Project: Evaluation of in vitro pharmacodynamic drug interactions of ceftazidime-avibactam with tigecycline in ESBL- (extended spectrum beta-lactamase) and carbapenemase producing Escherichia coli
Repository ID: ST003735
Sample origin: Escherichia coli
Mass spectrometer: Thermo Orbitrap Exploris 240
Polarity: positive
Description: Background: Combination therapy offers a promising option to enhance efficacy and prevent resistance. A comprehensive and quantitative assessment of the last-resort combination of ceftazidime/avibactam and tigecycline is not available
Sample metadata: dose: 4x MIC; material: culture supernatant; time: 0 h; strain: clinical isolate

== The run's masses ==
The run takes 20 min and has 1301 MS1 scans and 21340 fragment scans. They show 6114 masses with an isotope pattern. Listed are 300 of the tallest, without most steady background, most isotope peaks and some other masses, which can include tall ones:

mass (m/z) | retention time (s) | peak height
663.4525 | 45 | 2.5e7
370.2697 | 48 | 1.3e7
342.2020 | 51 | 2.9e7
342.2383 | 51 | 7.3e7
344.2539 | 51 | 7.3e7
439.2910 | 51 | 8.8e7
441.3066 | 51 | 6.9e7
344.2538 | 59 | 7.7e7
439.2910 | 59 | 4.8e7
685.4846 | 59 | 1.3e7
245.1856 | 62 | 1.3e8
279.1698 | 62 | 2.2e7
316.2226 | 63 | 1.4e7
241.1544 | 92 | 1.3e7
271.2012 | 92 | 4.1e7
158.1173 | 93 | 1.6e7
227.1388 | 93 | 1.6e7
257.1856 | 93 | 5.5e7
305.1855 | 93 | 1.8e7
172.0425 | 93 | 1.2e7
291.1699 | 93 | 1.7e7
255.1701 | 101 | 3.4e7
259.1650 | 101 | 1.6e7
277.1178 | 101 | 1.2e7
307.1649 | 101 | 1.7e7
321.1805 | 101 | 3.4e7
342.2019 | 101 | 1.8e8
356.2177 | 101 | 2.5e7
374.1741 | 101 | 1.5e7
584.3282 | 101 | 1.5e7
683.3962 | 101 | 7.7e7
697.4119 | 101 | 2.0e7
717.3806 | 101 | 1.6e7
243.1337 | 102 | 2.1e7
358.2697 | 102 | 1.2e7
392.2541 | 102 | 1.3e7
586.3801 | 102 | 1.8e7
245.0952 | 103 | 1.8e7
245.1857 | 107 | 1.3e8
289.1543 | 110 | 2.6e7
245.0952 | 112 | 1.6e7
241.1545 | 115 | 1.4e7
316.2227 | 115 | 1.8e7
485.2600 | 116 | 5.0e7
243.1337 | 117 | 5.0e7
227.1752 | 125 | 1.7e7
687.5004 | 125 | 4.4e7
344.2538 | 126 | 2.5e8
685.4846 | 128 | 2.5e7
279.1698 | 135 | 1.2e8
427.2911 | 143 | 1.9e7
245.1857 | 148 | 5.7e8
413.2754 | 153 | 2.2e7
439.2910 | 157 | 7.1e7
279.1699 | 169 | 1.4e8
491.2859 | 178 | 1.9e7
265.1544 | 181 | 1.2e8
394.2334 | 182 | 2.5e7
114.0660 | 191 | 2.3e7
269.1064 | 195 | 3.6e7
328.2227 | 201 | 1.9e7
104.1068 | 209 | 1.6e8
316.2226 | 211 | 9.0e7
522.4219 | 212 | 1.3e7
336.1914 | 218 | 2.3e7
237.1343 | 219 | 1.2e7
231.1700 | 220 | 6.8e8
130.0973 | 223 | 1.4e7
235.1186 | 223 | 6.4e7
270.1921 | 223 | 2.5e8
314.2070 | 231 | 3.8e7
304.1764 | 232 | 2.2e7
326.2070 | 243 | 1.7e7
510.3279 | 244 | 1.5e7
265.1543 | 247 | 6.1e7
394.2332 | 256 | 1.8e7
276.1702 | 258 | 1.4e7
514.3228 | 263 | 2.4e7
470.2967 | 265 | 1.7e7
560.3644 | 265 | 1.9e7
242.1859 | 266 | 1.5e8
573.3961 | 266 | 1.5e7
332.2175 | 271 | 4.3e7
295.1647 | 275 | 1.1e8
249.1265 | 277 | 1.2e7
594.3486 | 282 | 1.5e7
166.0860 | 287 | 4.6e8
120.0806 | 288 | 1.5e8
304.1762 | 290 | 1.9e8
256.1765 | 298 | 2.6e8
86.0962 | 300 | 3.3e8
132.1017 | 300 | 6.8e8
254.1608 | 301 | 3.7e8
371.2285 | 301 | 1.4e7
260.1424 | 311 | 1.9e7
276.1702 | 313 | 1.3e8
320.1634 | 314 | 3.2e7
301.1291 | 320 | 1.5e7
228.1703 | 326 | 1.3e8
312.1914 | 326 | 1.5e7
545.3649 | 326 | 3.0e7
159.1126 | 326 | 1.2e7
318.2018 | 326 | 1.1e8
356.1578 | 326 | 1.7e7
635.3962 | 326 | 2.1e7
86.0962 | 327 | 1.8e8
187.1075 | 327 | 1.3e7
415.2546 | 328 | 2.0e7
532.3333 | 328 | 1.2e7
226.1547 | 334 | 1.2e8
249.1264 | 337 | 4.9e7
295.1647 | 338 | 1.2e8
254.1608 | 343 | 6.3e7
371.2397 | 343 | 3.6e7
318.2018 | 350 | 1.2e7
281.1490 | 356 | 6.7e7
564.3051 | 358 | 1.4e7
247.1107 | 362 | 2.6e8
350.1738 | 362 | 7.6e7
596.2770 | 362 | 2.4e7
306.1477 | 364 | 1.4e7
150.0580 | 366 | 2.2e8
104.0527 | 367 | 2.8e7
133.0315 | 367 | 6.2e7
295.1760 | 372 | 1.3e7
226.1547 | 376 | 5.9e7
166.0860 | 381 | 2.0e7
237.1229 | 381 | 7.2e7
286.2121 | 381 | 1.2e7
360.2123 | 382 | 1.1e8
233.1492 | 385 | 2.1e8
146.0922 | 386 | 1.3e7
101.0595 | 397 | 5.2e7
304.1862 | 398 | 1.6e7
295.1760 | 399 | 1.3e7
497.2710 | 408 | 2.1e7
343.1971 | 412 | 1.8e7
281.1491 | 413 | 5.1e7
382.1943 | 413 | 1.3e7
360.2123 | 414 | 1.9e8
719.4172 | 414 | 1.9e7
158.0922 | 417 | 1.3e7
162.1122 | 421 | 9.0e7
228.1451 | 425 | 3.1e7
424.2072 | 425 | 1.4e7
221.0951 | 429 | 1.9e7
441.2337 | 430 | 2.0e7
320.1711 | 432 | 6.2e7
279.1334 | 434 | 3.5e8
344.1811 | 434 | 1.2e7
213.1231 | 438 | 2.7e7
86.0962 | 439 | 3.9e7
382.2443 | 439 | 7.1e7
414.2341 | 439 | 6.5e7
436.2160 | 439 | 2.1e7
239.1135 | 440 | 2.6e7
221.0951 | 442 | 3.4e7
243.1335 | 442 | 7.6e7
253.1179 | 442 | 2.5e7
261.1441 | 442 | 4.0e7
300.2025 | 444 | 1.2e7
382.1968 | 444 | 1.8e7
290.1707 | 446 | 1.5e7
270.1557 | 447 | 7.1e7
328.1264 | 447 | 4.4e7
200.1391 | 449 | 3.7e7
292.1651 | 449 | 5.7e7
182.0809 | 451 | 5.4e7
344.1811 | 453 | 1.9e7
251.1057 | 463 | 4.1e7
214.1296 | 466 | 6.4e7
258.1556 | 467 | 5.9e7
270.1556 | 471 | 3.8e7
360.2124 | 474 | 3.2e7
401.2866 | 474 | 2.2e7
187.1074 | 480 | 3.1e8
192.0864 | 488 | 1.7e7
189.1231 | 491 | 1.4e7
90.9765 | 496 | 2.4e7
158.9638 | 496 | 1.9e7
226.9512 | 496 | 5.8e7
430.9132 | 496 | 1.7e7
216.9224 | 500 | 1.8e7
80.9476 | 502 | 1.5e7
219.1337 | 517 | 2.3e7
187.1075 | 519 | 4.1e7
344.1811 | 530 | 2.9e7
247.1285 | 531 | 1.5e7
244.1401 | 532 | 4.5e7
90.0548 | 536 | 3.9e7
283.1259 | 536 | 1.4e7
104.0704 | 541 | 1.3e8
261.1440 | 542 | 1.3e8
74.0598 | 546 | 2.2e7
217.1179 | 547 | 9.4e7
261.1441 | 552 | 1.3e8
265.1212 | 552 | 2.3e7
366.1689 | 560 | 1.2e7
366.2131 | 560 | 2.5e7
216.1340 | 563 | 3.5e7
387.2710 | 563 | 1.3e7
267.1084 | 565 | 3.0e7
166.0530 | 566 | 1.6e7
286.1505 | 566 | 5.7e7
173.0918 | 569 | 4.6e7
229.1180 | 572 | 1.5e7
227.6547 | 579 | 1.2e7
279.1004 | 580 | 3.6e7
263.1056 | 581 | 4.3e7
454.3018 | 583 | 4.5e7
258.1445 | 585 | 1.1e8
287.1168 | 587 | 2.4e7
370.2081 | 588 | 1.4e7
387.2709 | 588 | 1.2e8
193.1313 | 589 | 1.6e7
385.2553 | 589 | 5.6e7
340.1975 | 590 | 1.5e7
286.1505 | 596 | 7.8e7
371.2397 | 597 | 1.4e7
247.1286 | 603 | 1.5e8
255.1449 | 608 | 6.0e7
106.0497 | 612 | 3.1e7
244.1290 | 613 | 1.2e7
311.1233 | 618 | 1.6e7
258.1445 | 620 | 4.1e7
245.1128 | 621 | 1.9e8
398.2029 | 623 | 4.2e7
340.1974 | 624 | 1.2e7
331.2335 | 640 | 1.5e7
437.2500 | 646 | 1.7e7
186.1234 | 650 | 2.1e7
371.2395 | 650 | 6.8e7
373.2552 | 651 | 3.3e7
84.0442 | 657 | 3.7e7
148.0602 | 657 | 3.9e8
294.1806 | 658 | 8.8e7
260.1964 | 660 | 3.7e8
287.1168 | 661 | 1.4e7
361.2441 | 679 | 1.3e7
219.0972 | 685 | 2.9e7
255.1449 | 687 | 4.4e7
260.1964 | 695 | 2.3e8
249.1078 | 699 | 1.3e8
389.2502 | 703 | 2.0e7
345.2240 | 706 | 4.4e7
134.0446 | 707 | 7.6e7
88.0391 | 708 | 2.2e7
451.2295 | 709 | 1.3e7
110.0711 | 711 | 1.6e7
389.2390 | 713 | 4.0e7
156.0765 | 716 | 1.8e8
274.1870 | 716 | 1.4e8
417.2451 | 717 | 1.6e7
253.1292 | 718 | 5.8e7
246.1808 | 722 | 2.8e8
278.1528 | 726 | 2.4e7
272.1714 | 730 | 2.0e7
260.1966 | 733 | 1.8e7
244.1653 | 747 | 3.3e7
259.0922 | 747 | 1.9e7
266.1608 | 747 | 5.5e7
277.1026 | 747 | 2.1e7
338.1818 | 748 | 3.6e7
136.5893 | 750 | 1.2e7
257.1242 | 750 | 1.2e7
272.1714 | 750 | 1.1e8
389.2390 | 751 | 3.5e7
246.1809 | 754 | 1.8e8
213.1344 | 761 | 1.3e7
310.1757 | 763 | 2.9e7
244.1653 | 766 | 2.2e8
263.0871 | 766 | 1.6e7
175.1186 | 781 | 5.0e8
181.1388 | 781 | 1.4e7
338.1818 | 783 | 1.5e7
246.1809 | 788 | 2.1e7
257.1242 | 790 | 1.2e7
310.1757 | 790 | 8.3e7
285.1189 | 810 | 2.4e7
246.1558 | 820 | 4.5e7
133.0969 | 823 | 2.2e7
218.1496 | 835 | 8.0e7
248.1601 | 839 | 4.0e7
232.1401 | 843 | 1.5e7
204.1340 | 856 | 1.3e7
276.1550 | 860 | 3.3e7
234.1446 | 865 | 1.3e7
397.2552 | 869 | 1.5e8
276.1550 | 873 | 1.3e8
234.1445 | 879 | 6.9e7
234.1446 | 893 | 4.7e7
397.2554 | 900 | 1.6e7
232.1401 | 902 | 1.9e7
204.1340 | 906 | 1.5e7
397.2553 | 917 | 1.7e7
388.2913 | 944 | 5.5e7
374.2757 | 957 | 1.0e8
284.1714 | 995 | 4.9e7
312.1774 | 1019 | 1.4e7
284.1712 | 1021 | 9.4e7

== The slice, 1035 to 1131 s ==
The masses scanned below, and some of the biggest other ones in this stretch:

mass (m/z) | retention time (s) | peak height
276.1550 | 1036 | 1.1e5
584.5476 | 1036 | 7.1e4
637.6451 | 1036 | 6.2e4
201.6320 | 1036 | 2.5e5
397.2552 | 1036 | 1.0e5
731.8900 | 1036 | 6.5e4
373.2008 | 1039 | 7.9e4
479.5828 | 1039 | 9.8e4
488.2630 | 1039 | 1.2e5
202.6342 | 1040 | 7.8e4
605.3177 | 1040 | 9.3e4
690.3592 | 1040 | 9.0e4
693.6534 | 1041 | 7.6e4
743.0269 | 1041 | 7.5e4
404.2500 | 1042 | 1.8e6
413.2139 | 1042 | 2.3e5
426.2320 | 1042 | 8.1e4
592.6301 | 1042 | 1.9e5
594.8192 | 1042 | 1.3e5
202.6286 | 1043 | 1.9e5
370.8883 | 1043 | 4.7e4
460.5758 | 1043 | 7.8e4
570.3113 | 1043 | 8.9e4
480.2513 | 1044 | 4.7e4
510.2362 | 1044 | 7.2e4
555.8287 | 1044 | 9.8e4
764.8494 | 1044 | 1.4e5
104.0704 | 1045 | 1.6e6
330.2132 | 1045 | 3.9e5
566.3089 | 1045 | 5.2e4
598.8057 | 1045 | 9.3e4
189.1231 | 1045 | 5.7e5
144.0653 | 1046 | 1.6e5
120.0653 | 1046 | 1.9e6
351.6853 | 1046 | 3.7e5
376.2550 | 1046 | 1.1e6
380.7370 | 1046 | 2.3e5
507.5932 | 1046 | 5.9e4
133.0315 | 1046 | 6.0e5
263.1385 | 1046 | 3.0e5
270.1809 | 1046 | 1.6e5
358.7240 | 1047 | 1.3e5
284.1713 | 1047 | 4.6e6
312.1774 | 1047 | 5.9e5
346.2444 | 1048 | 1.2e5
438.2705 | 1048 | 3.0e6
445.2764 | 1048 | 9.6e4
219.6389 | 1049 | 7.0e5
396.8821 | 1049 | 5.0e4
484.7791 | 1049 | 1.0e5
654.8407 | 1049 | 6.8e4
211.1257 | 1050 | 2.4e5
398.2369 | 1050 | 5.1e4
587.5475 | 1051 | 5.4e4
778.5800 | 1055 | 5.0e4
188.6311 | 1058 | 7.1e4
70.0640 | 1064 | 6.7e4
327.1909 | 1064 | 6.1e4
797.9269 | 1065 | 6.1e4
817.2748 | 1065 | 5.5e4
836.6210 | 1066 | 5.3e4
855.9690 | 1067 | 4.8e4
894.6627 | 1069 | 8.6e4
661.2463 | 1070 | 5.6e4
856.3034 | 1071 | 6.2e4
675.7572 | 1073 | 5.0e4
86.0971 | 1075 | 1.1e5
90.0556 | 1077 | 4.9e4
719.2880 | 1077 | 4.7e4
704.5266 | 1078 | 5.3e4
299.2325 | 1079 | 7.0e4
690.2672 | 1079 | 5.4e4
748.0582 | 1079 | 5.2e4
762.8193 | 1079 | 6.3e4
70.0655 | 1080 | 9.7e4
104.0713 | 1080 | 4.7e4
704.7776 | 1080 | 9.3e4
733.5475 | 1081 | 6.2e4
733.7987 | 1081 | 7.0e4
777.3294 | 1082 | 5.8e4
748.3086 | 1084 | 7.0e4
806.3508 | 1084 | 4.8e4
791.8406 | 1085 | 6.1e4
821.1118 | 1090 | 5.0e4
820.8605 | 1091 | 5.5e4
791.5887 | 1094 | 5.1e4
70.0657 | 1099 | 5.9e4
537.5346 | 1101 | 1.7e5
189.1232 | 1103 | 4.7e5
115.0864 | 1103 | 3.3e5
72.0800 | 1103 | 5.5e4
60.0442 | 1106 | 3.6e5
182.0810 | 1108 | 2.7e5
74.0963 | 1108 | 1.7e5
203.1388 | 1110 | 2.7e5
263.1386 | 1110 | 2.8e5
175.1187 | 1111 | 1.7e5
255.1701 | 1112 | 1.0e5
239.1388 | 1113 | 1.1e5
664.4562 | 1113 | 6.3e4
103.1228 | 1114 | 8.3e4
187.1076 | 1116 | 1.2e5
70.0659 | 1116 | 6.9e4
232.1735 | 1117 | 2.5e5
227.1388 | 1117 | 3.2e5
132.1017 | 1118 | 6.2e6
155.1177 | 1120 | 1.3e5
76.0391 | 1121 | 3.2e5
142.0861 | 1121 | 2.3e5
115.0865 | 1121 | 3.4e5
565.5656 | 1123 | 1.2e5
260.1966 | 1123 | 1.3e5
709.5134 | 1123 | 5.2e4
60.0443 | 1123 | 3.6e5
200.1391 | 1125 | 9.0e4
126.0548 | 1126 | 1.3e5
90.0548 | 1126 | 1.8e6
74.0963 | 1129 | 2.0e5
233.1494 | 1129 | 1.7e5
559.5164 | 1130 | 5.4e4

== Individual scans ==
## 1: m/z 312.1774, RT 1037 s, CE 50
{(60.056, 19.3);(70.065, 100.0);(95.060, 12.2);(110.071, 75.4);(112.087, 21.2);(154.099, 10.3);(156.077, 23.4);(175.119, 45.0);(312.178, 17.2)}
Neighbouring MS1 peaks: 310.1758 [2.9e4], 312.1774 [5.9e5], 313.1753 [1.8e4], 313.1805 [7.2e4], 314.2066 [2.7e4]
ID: Tentatively arginylhistidine, N=C(N)NCCCC(N)C(=O)NC(Cc1cnc[nH]1)C(=O)O or a related isomer (C12H21N7O3, [M+H]+). (p = 0.51).
Candidates for C12H21N7O3 [M+H]+, with the chance of each: arginylhistidine, N=C(N)NCCCC(N)C(=O)NC(Cc1cnc[nH]1)C(=O)O (0.32); histidylarginine, NC(N)=NCCCC(NC(=O)C(N)Cc1cnc[nH]1)C(=O)O (0.05); something else (0.63)
Annotated peaks: 312.178 precursor; 175.119 C6H15N4O2+; 156.077 C6H10N3O2+; 112.087 C5H10N3+; 110.071 C5H8N3+; 95.060 C5H7N2+; 70.065 C4H8N+

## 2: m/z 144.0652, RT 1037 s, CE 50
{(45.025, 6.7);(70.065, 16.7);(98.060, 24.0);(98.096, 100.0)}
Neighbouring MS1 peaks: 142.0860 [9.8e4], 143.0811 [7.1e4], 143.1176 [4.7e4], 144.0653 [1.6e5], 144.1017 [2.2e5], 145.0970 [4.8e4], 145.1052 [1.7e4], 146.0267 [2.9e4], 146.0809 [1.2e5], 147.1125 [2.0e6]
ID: Ion C6H10NO3+, likely [M+H]+ of C6H9NO3; structure open. Much of the strong signal is not assigned to this ion. The spectrum may be mixed.

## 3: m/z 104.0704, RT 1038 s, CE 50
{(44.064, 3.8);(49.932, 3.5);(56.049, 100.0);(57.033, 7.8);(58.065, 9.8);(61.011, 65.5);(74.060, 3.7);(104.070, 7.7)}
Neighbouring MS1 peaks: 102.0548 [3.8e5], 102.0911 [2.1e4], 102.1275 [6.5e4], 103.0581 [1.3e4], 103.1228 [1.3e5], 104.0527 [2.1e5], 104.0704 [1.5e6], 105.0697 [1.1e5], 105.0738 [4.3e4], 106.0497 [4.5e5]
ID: Ion C4H10NO2+, likely [M+H]+ of C4H9NO2; structure open. (p = 0.86).
Candidates for C4H9NO2 [M+H]+, with the chance of each: (3-aminooxetan-3-yl)methanol, NC1(CO)COC1 (0.11); something else (0.89)
Annotated peaks: 104.070 precursor; 58.065 C3H8N+; 57.033 C3H5O+; 56.049 C3H6N+

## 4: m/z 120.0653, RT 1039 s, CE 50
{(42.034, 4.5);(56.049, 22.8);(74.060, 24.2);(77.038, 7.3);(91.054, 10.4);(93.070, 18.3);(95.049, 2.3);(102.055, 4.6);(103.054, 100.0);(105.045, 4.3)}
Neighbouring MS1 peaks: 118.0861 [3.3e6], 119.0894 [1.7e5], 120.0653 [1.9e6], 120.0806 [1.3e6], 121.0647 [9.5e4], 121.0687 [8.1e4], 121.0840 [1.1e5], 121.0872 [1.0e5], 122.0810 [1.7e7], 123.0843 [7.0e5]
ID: Ion formula C4H10NO3+; adduct and structure open.

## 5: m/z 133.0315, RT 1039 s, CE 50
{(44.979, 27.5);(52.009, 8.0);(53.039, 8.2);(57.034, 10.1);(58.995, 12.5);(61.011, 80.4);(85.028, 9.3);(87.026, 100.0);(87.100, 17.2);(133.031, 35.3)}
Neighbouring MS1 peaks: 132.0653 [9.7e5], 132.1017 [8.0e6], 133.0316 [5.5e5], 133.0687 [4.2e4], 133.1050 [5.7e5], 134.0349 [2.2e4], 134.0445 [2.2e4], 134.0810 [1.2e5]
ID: Ion C5H9O2S+, likely [M+H]+ of C5H8O2S; structure open. (p = 0.72) The spectrum may be mixed.
Candidates for C5H8O2S [M+H]+, with the chance of each: 3-methylsulfanyloxolan-2-one, CSC1CCOC1=O (0.19); something else (0.81)
Annotated peaks: 133.031 precursor; 87.026 C4H7S+; 85.028 C4H5O2+; 61.011 C2H5S+; 58.995 C2H3S+; 57.034 C3H5O+; 53.039 C4H5+; 44.979 CHS+

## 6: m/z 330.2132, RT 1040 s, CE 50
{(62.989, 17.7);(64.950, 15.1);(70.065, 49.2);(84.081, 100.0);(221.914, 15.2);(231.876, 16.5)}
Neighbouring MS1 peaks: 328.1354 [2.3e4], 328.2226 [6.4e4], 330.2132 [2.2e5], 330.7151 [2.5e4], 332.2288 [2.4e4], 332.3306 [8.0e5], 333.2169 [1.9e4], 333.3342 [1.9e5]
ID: Ion C14H28N5O4+, likely [M+H]+ of C14H27N5O4; structure open. This scan alone may not settle the call. (p = 0.72).
Annotated peaks: 84.081 C5H10N+; 70.065 C4H8N+

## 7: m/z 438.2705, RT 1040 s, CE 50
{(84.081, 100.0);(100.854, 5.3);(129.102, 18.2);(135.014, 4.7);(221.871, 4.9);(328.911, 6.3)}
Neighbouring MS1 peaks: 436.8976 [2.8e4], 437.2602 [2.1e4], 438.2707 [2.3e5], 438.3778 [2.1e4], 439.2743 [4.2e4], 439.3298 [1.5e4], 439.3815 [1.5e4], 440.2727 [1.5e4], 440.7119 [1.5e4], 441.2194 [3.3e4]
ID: Tentative composition C21H36N5O5+. (p = 0.63).
Candidates for C21H35N5O5 [M+H]+, with the chance of each: Lysyl-tyrosyl-lysine acetate, NCCCCC(N)C(=O)NC(Cc1ccc(O)cc1)C(=O)NC(CCCCN)C(=O)O (0.46); something else (0.54)
Annotated peaks: 129.102 C6H13N2O+; 84.081 C5H10N+

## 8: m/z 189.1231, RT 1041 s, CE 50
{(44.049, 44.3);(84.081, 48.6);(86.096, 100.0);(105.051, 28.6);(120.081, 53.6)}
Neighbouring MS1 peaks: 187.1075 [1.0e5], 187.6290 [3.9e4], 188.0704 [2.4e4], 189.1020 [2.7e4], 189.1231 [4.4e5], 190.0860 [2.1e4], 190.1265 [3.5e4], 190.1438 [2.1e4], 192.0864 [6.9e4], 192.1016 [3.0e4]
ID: Ion C8H17N2O3+, likely [M+H]+ of C8H16N2O3; structure open. (p = 0.89).
Candidates for C8H16N2O3 [M+H]+, with the chance of each: Gly-Ile, CCC(C)C(NC(=O)CN)C(=O)O (0.10); Gly-Leu, CC(C)CC(NC(=O)CN)C(=O)O (0.03); something else (0.87)
Annotated peaks: 86.096 C5H12N+; 84.081 C5H10N+; 44.049 C2H6N+

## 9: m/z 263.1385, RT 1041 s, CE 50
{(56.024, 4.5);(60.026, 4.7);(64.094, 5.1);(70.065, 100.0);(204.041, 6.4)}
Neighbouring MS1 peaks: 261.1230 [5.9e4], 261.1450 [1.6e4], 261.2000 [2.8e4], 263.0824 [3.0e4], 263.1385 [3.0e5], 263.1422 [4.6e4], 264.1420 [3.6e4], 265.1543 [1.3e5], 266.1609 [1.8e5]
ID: Tentative composition C14H19N2O3+. (p = 0.59).
Annotated peaks: 70.065 C4H8N+

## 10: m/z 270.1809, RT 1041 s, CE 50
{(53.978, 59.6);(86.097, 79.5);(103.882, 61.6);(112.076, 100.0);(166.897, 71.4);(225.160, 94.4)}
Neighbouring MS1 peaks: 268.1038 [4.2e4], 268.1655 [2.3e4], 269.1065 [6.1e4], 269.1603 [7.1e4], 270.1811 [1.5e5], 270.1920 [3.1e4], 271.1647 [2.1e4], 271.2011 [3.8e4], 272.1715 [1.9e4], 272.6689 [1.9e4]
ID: Ion formula C13H24N3O3+; adduct and structure open. (p = 0.92). Class: Carboxylic acids and derivatives. This scan alone may not settle the call.
Annotated peaks: 225.160 C12H21N2O2+; 112.076 C6H10NO+; 86.097 C5H12N+

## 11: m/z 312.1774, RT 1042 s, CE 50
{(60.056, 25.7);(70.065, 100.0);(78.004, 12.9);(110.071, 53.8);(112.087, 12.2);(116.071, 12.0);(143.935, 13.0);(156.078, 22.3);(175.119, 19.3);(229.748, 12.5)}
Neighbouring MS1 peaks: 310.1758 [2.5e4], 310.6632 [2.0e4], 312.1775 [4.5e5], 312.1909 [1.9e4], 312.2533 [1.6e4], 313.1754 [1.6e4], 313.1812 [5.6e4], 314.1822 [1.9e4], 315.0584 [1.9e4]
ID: Tentatively arginylhistidine, N=C(N)NCCCC(N)C(=O)NC(Cc1cnc[nH]1)C(=O)O or a related isomer (C12H21N7O3, [M+H]+). (p = 0.50).
Candidates for C12H21N7O3 [M+H]+, with the chance of each: arginylhistidine, N=C(N)NCCCC(N)C(=O)NC(Cc1cnc[nH]1)C(=O)O (0.32); histidylarginine, NC(N)=NCCCC(NC(=O)C(N)Cc1cnc[nH]1)C(=O)O (0.05); something else (0.63)
Annotated peaks: 175.119 C6H15N4O2+; 116.071 C5H10NO2+; 112.087 C5H10N3+; 110.071 C5H8N3+; 70.065 C4H8N+

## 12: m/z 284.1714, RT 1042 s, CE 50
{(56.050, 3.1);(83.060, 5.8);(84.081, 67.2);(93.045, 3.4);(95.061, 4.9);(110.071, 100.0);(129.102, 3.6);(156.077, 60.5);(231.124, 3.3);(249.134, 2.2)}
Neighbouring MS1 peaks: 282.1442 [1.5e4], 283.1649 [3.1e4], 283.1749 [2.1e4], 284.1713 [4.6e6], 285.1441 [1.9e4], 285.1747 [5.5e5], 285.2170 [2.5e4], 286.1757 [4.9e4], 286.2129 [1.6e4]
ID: Likely lysylhistidine, NCCCCC(N)C(=O)NC(Cc1cnc[nH]1)C(=O)O or a close isomer (C12H21N5O3, [M+H]+). (p = 0.72).
Annotated peaks: 156.077 C6H10N3O2+; 110.071 C5H8N3+; 95.061 C5H7N2+; 84.081 C5H10N+; 83.060 C4H7N2+

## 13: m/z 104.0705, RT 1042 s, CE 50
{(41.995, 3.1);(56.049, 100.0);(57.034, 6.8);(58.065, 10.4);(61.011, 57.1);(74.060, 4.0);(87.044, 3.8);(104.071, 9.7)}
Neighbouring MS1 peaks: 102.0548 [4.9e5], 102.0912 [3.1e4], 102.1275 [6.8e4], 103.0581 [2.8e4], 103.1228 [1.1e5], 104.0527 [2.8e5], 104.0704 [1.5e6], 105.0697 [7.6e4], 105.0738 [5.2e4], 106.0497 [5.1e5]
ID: Ion C4H10NO2+, likely [M+H]+ of C4H9NO2; structure open. (p = 0.86).
Candidates for C4H9NO2 [M+H]+, with the chance of each: (3-aminooxetan-3-yl)methanol, NC1(CO)COC1 (0.11); something else (0.89)
Annotated peaks: 104.071 precursor; 74.060 C3H8NO+; 58.065 C3H8N+; 57.034 C3H5O+; 56.049 C3H6N+

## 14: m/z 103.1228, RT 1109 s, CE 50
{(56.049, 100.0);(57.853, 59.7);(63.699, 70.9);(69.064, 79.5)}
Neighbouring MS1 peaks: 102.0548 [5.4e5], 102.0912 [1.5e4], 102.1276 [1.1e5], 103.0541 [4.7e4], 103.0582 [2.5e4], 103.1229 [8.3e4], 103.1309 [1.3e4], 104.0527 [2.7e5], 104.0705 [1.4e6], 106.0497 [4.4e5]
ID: Ion formula C5H15N2+; adduct and structure open. This scan alone may not settle the call. The spectrum may be mixed.

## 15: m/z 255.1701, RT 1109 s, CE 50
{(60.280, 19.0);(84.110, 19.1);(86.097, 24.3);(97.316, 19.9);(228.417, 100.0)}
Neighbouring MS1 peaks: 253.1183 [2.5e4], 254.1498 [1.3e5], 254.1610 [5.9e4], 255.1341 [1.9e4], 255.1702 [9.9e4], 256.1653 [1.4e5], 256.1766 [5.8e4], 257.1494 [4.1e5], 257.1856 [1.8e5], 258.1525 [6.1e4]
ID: Ion formula C13H23N2O3+; adduct and structure open. This scan alone may not settle the call. Much of the strong signal is not assigned to this ion.

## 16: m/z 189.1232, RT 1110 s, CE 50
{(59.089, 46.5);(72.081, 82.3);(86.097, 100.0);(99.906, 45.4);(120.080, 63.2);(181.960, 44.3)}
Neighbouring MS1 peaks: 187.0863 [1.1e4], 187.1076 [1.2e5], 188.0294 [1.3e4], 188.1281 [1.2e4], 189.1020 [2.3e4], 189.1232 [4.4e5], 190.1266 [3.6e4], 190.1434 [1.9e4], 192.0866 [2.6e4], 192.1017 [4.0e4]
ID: Ion C8H17N2O3+, likely [M+H]+ of C8H16N2O3; structure open.

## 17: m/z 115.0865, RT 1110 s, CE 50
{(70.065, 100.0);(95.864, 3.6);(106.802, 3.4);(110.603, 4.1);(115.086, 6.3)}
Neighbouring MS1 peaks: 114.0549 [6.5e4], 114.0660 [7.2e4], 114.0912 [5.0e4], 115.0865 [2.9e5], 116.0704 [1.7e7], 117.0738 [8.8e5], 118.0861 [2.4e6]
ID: Ion C5H11N2O+, likely [M+H]+ of C5H10N2O; structure open. This scan alone may not settle the call. (p = 0.89).
Candidates, with the chance of each: 3-aminopiperidin-2-one, NC1CCCNC1=O as [M+H]+ (0.39); Ornithine, NCCCC(N)C(=O)O as [M+H-H2O]+ (0.23); something else (0.38)
Annotated peaks: 115.086 precursor; 70.065 C4H8N+

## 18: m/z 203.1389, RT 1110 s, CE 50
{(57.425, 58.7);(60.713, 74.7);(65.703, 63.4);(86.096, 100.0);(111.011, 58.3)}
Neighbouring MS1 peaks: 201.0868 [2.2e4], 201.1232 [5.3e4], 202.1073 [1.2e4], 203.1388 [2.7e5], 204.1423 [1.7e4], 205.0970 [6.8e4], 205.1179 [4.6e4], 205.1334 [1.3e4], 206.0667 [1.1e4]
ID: Ion formula C9H19N2O3+; adduct and structure open. This scan alone may not settle the call. Much of the strong signal is not assigned to this ion.

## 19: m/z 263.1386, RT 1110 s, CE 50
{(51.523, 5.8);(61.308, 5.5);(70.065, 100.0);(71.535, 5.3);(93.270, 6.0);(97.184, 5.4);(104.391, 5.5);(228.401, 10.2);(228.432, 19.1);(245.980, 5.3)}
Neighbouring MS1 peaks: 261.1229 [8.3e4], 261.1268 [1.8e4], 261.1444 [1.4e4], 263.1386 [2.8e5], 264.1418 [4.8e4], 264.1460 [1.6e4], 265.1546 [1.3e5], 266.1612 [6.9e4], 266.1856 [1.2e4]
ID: Tentatively Prolylyphenylalanine, O=C(O)C(Cc1ccccc1)NC(=O)C1CCCN1 or a related isomer (C14H18N2O3, [M+H]+). (p = 0.63). Class: Carboxylic acids and derivatives. This scan alone may not settle the call.
Annotated peaks: 70.065 C4H8N+

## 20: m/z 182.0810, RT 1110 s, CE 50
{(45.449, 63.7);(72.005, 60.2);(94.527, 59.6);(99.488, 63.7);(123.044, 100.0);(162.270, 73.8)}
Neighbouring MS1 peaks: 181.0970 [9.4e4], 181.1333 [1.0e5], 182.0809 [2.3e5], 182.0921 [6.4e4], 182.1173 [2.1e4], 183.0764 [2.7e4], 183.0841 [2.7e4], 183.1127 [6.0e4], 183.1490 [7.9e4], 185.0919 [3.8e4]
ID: Ion formula C9H12NO3+; adduct and structure open. This scan alone may not settle the call. Much of the strong signal is not assigned to this ion.

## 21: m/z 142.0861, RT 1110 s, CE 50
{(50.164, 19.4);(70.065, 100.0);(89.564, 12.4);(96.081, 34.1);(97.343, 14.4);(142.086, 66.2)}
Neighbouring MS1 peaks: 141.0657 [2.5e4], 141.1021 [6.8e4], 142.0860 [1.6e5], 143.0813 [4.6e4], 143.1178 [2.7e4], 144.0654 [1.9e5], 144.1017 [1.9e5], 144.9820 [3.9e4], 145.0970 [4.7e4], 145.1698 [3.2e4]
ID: Ion formula C7H12NO2+; adduct and structure open. (p = 1.00).
Candidates for C7H11NO2 [M+H]+, with the chance of each: CC1OC(=O)C2CCCN12 (0.18); something else (0.82)
Annotated peaks: 142.086 precursor; 96.081 C6H10N+; 70.065 C4H8N+

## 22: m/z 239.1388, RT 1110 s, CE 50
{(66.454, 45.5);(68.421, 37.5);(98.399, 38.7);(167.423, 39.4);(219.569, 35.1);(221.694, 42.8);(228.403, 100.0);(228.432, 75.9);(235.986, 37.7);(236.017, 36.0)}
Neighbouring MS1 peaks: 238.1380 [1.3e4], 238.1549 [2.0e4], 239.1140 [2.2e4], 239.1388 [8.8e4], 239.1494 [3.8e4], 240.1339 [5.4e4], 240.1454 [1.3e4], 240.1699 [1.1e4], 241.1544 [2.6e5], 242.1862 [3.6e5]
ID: Tentative composition C12H19N2O3+. This scan alone may not settle the call. Much of the strong signal is not assigned to this ion.

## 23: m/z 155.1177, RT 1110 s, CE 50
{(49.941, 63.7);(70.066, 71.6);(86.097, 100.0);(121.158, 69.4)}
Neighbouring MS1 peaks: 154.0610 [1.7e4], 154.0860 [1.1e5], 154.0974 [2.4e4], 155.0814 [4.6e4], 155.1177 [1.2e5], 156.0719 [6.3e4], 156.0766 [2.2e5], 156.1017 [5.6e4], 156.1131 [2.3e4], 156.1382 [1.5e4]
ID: Ion C8H15N2O+, likely [M+H]+ of C8H14N2O; structure open. (p = 0.78).
Annotated peaks: 86.097 C5H12N+; 70.066 C4H8N+

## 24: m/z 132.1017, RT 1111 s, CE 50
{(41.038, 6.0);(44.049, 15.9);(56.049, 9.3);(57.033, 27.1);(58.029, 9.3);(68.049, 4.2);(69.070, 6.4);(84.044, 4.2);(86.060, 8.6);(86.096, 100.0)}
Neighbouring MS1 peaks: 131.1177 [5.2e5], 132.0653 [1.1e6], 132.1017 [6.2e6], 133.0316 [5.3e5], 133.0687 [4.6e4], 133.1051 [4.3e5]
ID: Likely Leucine, CC(C)CC(N)C(=O)O or a close isomer (C6H13NO2, [M+H]+). (p = 0.83).
Annotated peaks: 86.096 C5H12N+; 86.060 C4H8NO+; 84.044 C4H6NO+; 69.070 C5H9+; 68.049 C4H6N+; 58.029 C2H4NO+; 57.033 C3H5O+; 56.049 C3H6N+; 44.049 C2H6N+; 41.038 C3H5+

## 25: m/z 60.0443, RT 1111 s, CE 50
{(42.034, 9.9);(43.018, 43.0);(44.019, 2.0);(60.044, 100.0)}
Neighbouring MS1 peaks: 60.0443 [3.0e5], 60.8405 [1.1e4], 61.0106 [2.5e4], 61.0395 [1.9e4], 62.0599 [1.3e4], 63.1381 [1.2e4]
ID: Ion C2H6NO+, likely [M+H]+ of C2H5NO; structure open. (p = 0.92).
Candidates for C2H5NO [M+H]+, with the chance of each: Acetamide, CC(N)=O (0.40); something else (0.60)
Annotated peaks: 60.044 precursor; 43.018 C2H3O+; 42.034 C2H4N+

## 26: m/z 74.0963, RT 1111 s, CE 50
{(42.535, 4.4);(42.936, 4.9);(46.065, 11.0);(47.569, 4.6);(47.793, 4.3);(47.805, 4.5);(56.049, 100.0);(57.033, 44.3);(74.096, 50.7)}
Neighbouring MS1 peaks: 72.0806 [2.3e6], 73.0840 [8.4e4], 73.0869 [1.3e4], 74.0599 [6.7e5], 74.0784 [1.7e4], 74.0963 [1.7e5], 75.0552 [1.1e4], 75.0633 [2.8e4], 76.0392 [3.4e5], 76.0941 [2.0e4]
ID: Tentative composition C4H12N+. The spectrum may be mixed.

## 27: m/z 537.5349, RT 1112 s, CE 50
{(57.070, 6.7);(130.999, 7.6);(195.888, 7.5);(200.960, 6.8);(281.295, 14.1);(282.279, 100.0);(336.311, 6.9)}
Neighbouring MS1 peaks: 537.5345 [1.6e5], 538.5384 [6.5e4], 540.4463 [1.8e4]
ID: Tentatively N-[2-(hexadecanoylamino)ethyl]hexadecanamide, CCCCCCCCCCCCCCCC(=O)NCCNC(=O)CCCCCCCCCCCCCCC or a related isomer (C34H68N2O2, [M+H]+). (p = 0.57).
Annotated peaks: 282.279 C18H36NO+; 281.295 C18H37N2+; 57.070 C4H9+

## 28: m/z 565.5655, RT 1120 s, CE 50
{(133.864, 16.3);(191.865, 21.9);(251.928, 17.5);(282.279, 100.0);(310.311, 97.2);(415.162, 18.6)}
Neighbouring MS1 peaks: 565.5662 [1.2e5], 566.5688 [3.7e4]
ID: Tentative composition C36H73N2O2+. (p = 0.77).
Candidates for C36H72N2O2 [M+H]+, with the chance of each: N-[2-(hexadecanoylamino)ethyl]octadecanamide, CCCCCCCCCCCCCCCCCC(=O)NCCNC(=O)CCCCCCCCCCCCCCC (0.15); something else (0.85)
Annotated peaks: 310.311 C20H40NO+; 282.279 C18H36NO+

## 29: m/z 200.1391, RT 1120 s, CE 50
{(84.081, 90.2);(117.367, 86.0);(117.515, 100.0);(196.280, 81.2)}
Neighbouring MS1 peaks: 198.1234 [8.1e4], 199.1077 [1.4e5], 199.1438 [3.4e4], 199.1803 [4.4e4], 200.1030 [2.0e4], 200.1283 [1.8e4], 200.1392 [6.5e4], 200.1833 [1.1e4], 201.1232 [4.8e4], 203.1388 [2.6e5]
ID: Ion formula C9H18N3O2+; adduct and structure open. This scan alone may not settle the call. Much of the strong signal is not assigned to this ion.

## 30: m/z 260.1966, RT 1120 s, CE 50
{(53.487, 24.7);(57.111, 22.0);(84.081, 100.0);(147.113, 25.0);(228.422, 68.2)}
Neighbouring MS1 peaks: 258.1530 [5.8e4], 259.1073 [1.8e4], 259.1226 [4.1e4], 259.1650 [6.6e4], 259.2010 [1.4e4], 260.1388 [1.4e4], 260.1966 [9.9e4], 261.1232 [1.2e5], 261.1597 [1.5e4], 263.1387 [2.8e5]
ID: Tentative composition C12H26N3O3+. (p = 0.57). Class: Carboxylic acids and derivatives.
Annotated peaks: 147.113 C6H15N2O2+; 84.081 C5H10N+

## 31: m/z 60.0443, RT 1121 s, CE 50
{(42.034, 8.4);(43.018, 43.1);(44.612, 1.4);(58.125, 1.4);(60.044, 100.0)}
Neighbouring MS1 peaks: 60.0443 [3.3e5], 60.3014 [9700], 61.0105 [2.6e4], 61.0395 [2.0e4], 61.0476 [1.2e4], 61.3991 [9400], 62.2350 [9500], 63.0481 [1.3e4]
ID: Ion formula C2H6NO+; adduct and structure open. Possibly formed in the source. (p = 1.00).
Annotated peaks: 60.044 precursor; 43.018 C2H3O+; 42.034 C2H4N+

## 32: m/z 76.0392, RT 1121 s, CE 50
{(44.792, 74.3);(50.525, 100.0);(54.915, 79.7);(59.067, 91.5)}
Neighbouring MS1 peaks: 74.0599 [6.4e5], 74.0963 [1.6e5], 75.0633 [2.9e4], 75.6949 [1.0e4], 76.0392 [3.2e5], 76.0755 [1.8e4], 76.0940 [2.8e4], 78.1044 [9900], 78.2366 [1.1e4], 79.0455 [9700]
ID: Tentative composition C2H6NO2+. This scan alone may not settle the call. Much of the strong signal is not assigned to this ion.

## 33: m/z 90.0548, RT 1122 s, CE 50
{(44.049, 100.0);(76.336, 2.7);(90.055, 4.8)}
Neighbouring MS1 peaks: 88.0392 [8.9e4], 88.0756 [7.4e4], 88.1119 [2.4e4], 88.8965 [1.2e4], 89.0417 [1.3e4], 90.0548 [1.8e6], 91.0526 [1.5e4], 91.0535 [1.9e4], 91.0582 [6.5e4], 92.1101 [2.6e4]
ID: Ion C3H8NO2+, likely [M+H]+ of C3H7NO2; structure open. This scan alone may not settle the call. (p = 0.71).
Candidates for C3H7NO2 [M+H]+, with the chance of each: Alanine, CC(N)C(=O)O (0.31); Sarcosine, CNCC(=O)O (0.04); beta-Alanine, NCCC(=O)O (0.03); something else (0.62)
Annotated peaks: 90.055 precursor; 44.049 C2H6N+

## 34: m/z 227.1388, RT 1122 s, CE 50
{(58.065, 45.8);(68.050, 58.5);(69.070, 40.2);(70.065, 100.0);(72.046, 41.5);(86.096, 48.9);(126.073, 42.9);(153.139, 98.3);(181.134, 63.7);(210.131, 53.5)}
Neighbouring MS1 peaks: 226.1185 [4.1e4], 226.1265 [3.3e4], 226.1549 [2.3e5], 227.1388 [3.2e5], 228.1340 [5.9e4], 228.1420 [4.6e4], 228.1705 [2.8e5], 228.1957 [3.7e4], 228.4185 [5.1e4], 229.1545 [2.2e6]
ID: Ion C11H19N2O3+, likely [M+H]+ of C11H18N2O3; structure open. (p = 0.82). Class: Carboxylic acids and derivatives.
Annotated peaks: 181.134 C10H17N2O+; 153.139 C9H17N2+; 86.096 C5H12N+; 70.065 C4H8N+; 69.070 C5H9+; 68.050 C4H6N+; 58.065 C3H8N+

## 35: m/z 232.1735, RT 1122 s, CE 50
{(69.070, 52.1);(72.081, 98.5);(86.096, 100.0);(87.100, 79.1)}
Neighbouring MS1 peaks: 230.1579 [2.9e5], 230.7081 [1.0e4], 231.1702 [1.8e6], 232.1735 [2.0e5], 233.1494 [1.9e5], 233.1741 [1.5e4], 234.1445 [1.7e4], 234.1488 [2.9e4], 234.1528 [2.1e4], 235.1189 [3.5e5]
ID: Tentatively ValylIsoleucine, CCC(C)C(NC(=O)C(N)C(C)C)C(=O)O or a related isomer (C11H22N2O3, [M+H]+). The selected precursor is its M+1 isotope peak. (p = 0.51)

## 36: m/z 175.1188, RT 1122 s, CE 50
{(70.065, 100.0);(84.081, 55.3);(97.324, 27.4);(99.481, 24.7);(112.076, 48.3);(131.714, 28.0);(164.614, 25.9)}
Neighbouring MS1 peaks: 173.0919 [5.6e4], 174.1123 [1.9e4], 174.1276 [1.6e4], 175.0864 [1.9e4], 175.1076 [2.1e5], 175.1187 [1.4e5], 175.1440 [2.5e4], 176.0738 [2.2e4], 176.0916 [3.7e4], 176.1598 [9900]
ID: Ion C6H15N4O2+, likely [M+H]+ of C6H14N4O2; structure open. (p = 0.83) The spectrum may be mixed.
Candidates for C6H14N4O2 [M+H]+, with the chance of each: Arginine, NC(N)=NCCCC(N)C(=O)O (0.42); something else (0.58)
Annotated peaks: 84.081 C5H10N+; 70.065 C4H8N+

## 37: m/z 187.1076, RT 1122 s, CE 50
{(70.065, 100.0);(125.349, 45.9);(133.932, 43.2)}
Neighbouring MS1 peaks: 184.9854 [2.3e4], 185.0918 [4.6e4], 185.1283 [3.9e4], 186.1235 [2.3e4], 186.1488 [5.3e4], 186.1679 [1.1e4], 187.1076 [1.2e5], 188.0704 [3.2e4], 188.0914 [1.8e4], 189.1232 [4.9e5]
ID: Ion C8H15N2O3+, likely [M+H]+ of C8H14N2O3; structure open. This scan alone may not settle the call. (p = 0.78).
Candidates for C8H14N2O3 [M+H]+, with the chance of each: Alanyl-proline, CC(N)C(=O)N1CCCC1C(=O)O (0.29); Methyl prolylglycinate, COC(=O)CNC(=O)C1CCCN1 (0.03); something else (0.68)
Annotated peaks: 70.065 C4H8N+

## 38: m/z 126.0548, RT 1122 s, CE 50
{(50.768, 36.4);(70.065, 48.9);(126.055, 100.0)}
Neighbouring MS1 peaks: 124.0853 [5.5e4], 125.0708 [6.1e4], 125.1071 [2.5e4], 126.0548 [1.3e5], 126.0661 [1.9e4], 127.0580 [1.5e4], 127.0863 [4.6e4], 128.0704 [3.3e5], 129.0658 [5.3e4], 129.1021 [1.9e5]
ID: Ion formula C6H8NO2+; adduct and structure open. This scan alone may not settle the call. (p = 0.98).
Annotated peaks: 126.055 precursor; 70.065 C4H8N+

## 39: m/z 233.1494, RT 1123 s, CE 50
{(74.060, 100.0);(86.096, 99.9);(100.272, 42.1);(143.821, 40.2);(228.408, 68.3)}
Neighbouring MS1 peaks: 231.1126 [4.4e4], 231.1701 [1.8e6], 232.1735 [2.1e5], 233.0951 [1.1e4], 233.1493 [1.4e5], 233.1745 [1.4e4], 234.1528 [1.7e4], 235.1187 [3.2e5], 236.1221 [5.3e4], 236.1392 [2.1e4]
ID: Ion formula C10H21N2O4+; adduct and structure open. (p = 0.96).
Annotated peaks: 86.096 C5H12N+; 74.060 C3H8NO+

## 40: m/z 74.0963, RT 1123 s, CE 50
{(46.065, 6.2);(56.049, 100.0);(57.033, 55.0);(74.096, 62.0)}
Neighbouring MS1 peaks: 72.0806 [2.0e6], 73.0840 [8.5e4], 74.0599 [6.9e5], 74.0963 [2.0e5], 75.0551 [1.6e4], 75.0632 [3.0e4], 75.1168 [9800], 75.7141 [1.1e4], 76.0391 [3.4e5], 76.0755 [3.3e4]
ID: Tentative composition C4H12N+. The spectrum may be mixed.

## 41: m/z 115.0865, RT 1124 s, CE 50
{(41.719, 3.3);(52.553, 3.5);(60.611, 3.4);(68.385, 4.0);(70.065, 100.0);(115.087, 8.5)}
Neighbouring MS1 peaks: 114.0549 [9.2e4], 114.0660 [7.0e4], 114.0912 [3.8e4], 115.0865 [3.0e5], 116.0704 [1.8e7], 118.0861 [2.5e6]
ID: Ion formula C5H11N2O+; adduct and structure open. This scan alone may not settle the call. (p = 0.98).
Annotated peaks: 115.087 precursor; 70.065 C4H8N+

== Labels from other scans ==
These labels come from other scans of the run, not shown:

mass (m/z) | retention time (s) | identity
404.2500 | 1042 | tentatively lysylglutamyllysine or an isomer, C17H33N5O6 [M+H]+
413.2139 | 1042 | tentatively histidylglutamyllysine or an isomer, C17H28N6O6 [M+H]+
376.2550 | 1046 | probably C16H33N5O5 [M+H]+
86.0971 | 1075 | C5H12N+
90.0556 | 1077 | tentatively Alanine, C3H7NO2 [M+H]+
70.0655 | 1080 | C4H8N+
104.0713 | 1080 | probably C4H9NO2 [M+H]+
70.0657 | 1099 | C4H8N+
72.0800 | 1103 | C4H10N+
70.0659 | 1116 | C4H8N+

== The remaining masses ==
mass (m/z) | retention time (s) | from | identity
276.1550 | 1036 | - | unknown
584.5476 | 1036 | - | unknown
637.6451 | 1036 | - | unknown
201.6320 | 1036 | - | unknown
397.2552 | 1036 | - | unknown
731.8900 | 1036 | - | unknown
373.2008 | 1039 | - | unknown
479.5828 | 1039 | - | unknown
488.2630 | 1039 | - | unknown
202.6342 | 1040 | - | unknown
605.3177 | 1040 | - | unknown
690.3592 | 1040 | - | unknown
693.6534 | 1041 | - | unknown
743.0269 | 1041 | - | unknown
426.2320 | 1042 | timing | probably [M+Na]+ of the molecule that gives 404.2500 (tentatively lysylglutamyllysine or an isomer)
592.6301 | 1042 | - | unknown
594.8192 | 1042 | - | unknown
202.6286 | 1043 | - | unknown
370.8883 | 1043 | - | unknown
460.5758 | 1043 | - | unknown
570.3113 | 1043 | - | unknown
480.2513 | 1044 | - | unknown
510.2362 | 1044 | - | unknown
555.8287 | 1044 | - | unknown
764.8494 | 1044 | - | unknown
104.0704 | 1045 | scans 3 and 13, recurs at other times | probably C4H9NO2 [M+H]+ (perhaps background, or a peak's tail)
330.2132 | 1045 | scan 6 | probably C14H27N5O4 [M+H]+
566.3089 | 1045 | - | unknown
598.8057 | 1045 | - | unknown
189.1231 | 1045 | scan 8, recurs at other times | probably C8H16N2O3 [M+H]+ (perhaps background, or a peak's tail)
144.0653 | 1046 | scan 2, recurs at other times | probably C6H9NO3 [M+H]+ (the spectrum may be mixed) (perhaps background, or a peak's tail)
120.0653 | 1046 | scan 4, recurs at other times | probably C4H10NO3+ (perhaps background, or a peak's tail)
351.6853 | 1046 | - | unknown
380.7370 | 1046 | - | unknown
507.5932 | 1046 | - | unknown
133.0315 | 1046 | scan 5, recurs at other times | probably C5H8O2S [M+H]+ (the spectrum may be mixed) (perhaps background, or a peak's tail)
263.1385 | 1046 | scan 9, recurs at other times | tentatively C14H19N2O3+ (perhaps background, or a peak's tail)
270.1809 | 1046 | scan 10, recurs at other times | probably C13H24N3O3+ (perhaps background, or a peak's tail)
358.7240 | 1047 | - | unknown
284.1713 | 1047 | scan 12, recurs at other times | likely lysylhistidine or an isomer, C12H21N5O3 [M+H]+ (perhaps background, or a peak's tail)
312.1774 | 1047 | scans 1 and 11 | tentatively arginylhistidine or an isomer, C12H21N7O3 [M+H]+
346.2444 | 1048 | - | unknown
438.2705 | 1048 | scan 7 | tentatively C21H36N5O5+
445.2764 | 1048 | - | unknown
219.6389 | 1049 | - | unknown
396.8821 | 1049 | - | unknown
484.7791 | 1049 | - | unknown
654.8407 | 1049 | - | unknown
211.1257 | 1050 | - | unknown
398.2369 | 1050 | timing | probably [M+Na]+ of the molecule that gives 376.2550 (C16H33N5O5)
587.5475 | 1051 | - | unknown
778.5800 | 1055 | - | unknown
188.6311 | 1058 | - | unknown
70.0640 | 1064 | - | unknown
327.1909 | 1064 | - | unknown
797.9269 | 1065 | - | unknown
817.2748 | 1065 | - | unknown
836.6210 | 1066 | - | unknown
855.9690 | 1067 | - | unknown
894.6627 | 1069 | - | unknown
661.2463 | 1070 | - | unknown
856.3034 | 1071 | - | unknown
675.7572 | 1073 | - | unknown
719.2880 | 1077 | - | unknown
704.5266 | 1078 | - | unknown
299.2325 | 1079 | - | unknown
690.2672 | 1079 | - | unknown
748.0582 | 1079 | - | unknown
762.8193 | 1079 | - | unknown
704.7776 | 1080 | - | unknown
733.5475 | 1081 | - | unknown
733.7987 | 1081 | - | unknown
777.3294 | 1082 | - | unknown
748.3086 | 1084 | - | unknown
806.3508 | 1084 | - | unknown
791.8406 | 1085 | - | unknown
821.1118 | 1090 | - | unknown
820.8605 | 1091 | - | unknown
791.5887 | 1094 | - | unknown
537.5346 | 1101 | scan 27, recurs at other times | tentatively N-[2-(hexadecanoylamino)ethyl]hexadecanamide or an isomer, C34H68N2O2 [M+H]+, usually a lab contaminant (perhaps background, or a peak's tail)
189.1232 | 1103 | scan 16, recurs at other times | probably C8H16N2O3 [M+H]+ (perhaps background, or a peak's tail)
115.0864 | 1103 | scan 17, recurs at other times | probably C5H10N2O [M+H]+ (perhaps background, or a peak's tail)
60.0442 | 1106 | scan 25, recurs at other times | probably C2H5NO [M+H]+ (perhaps background, or a peak's tail)
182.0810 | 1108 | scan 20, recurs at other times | probably C9H12NO3+ (the spectrum may be mixed) (perhaps background, or a peak's tail)
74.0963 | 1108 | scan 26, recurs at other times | tentatively C4H12N+ (the spectrum may be mixed) (perhaps background, or a peak's tail)
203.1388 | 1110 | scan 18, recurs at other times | probably C9H19N2O3+ (the spectrum may be mixed) (perhaps background, or a peak's tail)
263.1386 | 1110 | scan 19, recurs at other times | tentatively Prolylyphenylalanine or an isomer, C14H18N2O3 [M+H]+ (perhaps background, or a peak's tail)
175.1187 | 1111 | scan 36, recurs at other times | probably C6H14N4O2 [M+H]+ (the spectrum may be mixed) (perhaps background, or a peak's tail)
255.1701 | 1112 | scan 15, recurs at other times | probably C13H23N2O3+ (the spectrum may be mixed) (perhaps background, or a peak's tail)
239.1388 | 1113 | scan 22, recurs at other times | tentatively C12H19N2O3+ (the spectrum may be mixed) (perhaps background, or a peak's tail)
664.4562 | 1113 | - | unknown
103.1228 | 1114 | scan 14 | probably C5H15N2+ (the spectrum may be mixed)
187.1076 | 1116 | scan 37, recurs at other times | probably C8H14N2O3 [M+H]+ (perhaps background, or a peak's tail)
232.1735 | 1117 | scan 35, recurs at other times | perhaps an isotope peak of C11H23N2O3+ (perhaps background, or a peak's tail)
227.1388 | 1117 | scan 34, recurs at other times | probably C11H18N2O3 [M+H]+ (perhaps background, or a peak's tail)
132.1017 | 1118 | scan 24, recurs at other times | likely Leucine or an isomer, C6H13NO2 [M+H]+ (perhaps background, or a peak's tail)
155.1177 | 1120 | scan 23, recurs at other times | probably C8H14N2O [M+H]+ (perhaps background, or a peak's tail)
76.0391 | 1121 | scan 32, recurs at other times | tentatively C2H6NO2+ (the spectrum may be mixed) (perhaps background, or a peak's tail)
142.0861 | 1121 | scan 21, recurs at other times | C7H12NO2+ (perhaps background, or a peak's tail)
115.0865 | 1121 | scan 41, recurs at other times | probably C5H11N2O+ (perhaps background, or a peak's tail)
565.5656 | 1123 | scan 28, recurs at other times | tentatively C36H73N2O2+ (perhaps background, or a peak's tail)
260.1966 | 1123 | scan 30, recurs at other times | tentatively C12H26N3O3+ (perhaps background, or a peak's tail)
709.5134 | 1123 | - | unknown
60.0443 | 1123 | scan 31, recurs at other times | C2H6NO+ (perhaps background, or a peak's tail)
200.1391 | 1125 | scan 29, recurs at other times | probably C9H18N3O2+ (the spectrum may be mixed) (perhaps background, or a peak's tail)
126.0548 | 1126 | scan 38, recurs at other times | probably C6H8NO2+ (perhaps background, or a peak's tail)
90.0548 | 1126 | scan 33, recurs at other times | probably C3H7NO2 [M+H]+ (perhaps background, or a peak's tail)
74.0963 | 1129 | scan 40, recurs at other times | tentatively C4H12N+ (the spectrum may be mixed) (perhaps background, or a peak's tail)
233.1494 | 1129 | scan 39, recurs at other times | C10H21N2O4+ (perhaps background, or a peak's tail)
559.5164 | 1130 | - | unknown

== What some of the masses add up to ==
- At 1042 s, 2 masses probably come from one molecule, tentatively lysylglutamyllysine or an isomer (C17H33N5O6): 404.2500 [M+H]+ and 426.2320 [M+Na]+.
- At 1046 s, 2 masses probably come from one molecule, C16H33N5O5: 376.2550 [M+H]+ and 398.2369 [M+Na]+.